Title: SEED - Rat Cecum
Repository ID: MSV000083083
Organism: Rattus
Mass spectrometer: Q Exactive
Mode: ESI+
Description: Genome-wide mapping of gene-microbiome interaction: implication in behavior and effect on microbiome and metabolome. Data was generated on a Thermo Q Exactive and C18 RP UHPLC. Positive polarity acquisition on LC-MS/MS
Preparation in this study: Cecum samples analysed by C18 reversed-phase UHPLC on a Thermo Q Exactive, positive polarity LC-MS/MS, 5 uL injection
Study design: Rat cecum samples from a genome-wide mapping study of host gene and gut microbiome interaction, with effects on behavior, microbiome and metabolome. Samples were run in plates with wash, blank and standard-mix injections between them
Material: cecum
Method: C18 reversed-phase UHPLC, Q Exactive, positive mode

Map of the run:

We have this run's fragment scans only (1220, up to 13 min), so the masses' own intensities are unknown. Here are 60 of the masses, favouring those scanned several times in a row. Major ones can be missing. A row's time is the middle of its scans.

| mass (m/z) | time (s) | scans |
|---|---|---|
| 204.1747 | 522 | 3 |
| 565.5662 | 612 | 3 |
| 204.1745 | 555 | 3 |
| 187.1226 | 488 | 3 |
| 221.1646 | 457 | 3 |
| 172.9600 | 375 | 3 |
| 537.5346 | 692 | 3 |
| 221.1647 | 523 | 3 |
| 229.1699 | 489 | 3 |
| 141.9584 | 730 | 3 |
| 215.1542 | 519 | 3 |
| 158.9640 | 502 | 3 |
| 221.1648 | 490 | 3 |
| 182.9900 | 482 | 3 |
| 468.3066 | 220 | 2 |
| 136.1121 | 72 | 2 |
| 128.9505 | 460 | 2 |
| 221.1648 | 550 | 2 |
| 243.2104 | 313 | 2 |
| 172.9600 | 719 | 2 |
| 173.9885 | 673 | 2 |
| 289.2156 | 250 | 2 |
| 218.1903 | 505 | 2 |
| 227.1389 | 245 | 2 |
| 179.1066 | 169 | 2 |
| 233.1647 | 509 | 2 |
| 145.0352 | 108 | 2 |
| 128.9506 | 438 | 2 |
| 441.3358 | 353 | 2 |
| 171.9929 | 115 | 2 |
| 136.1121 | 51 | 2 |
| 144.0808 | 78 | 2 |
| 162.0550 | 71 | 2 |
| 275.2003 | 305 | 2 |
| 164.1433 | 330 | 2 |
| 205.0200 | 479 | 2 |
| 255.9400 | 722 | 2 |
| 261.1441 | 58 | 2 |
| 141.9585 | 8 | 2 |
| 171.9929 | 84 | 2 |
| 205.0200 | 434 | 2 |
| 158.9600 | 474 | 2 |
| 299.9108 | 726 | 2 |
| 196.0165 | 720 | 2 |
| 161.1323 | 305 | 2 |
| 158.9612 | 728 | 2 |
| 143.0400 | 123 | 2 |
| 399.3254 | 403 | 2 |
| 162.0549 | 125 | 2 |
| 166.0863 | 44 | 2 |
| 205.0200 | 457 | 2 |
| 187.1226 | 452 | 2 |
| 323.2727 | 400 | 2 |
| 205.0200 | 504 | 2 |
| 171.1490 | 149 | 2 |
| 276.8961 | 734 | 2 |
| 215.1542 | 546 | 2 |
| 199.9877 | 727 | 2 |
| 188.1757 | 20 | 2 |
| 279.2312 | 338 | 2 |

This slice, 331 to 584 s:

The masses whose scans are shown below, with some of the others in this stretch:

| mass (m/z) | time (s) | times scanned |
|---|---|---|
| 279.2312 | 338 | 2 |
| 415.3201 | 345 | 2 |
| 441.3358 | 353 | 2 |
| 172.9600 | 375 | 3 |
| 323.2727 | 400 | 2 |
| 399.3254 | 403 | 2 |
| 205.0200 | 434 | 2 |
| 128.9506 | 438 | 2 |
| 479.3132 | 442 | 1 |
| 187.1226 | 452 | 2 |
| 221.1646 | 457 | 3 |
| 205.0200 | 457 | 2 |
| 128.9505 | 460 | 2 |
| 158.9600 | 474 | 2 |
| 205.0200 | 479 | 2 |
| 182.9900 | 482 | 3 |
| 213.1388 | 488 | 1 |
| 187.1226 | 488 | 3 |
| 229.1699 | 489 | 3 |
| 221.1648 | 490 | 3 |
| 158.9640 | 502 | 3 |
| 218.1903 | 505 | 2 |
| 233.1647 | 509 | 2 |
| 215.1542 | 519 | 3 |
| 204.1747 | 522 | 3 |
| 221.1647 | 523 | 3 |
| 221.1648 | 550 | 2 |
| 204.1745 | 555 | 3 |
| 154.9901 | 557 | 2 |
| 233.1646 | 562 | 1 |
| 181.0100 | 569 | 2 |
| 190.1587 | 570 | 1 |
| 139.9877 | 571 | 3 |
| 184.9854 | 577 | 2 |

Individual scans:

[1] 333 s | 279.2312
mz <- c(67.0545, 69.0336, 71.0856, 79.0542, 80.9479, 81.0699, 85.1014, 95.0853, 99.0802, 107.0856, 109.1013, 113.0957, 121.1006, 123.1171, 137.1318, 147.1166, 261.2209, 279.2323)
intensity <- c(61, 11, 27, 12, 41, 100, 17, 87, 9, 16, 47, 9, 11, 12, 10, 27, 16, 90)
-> Ion formula C18H31O2+; adduct and structure open. Class: Fatty Acyls.
Peak formulas, by exact mass: m/z 279.2323 C18H31O2+ (precursor); m/z 261.2209 C18H29O+; m/z 147.1166 C11H15+; m/z 137.1318 C10H17+; m/z 123.1171 C9H15+; m/z 121.1006 C9H13+; m/z 113.0957 C7H13O+; m/z 109.1013 C8H13+; m/z 107.0856 C8H11+; m/z 99.0802 C6H11O+; m/z 95.0853 C7H11+; m/z 85.1014 C6H13+; m/z 81.0699 C6H9+; m/z 79.0542 C6H7+; m/z 71.0856 C5H11+; m/z 69.0336 C4H5O+; m/z 67.0545 C5H7+

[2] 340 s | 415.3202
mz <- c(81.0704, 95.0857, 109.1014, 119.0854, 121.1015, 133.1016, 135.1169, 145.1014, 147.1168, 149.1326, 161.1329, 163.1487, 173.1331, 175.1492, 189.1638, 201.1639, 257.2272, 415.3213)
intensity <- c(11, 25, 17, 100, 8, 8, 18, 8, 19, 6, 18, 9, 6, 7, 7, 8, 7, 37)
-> Ion formula C27H43O3+; adduct and structure open. Class: Steroids and steroid derivatives.
Peak formulas, by exact mass: m/z 415.3213 C27H43O3+ (precursor); m/z 257.2272 C19H29+; m/z 201.1639 C15H21+; m/z 189.1638 C14H21+; m/z 173.1331 C13H17+; m/z 163.1487 C12H19+; m/z 161.1329 C12H17+; m/z 149.1326 C11H17+; m/z 147.1168 C11H15+; m/z 145.1014 C11H13+; m/z 135.1169 C10H15+; m/z 133.1016 C10H13+; m/z 121.1015 C9H13+; m/z 119.0854 C9H11+; m/z 109.1014 C8H13+; m/z 95.0857 C7H11+; m/z 81.0704 C6H9+

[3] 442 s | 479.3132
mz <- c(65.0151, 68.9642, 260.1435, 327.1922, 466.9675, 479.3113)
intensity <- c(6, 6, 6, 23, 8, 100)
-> Best ion formula, uncertain: C29H44NaO4+.

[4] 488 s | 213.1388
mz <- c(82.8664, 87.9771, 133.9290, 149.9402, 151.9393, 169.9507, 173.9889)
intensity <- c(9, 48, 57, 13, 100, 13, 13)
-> Reads as inorganic or metal-containing ion.

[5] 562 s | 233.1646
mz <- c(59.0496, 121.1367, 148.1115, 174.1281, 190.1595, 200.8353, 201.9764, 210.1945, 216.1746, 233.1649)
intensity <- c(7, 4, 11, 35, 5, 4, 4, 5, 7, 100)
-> C14H21N2O+; most likely C14H20N2O as [M+H]+. No structure assigned.
Peak formulas, by exact mass: m/z 233.1649 C14H21N2O+ (precursor); m/z 190.1595 C13H20N+; m/z 174.1281 C12H16N+; m/z 148.1115 C10H14N+; m/z 59.0496 C3H7O+

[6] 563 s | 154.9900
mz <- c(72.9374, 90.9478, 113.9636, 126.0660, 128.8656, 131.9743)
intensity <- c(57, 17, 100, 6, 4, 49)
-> Reads as inorganic or metal-containing ion.

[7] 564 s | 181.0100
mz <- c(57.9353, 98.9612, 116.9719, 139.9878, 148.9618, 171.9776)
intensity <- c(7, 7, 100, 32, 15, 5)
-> Reads as inorganic or metal-containing ion.

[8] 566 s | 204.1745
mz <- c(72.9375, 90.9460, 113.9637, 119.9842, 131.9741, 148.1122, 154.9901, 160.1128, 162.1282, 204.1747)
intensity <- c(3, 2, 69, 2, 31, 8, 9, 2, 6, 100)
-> Best ion formula, uncertain: C14H22N+. This scan alone may not settle the call.

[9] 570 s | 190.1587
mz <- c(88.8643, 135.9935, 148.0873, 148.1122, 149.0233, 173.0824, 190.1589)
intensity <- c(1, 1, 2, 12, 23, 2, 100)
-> Ion formula C13H20N+; adduct and structure open.

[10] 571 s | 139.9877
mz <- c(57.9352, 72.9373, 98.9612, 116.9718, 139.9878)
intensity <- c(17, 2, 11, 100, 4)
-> Reads as inorganic or metal-containing ion.

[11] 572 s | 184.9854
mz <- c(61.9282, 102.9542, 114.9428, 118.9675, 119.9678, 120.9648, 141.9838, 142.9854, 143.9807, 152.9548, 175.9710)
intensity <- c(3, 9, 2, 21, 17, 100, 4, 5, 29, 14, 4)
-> Reads as inorganic or metal-containing ion.

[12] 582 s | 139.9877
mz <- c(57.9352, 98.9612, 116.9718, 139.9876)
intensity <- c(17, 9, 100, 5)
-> Reads as inorganic or metal-containing ion.

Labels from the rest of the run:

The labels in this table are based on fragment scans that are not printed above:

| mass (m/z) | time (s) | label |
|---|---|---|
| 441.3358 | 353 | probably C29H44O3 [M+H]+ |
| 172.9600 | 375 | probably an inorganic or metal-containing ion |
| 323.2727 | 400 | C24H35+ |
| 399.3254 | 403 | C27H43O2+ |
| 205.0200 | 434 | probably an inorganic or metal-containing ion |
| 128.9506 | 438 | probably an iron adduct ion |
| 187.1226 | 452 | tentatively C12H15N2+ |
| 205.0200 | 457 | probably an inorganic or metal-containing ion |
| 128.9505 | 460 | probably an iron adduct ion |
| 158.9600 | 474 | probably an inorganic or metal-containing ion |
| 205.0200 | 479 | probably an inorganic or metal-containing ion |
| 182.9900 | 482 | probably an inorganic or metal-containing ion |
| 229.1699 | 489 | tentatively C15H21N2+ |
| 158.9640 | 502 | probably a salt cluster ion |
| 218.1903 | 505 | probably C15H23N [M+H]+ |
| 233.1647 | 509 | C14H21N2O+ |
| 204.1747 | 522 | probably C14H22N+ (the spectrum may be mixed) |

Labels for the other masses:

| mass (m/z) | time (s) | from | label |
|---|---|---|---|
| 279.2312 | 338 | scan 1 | C18H31O2+ |
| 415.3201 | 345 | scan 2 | C27H43O3+ |
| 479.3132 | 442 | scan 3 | tentatively C29H44NaO4+ |
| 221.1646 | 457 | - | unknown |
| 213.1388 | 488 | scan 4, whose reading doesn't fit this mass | unknown |
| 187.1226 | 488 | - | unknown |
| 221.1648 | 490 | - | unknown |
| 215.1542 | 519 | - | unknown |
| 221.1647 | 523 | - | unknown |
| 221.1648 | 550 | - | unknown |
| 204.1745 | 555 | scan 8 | tentatively C14H22N+ |
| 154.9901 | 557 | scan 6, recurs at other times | probably an inorganic or metal-containing ion (perhaps background, or a peak's tail) |
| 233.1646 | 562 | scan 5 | probably C14H20N2O [M+H]+ |
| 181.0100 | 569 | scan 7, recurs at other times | probably an inorganic or metal-containing ion (perhaps background, or a peak's tail) |
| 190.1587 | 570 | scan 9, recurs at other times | probably C13H20N+ (perhaps background, or a peak's tail) |
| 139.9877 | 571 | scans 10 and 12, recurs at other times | probably an inorganic or metal-containing ion (perhaps background, or a peak's tail) |
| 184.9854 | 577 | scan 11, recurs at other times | probably an inorganic or metal-containing ion (perhaps background, or a peak's tail) |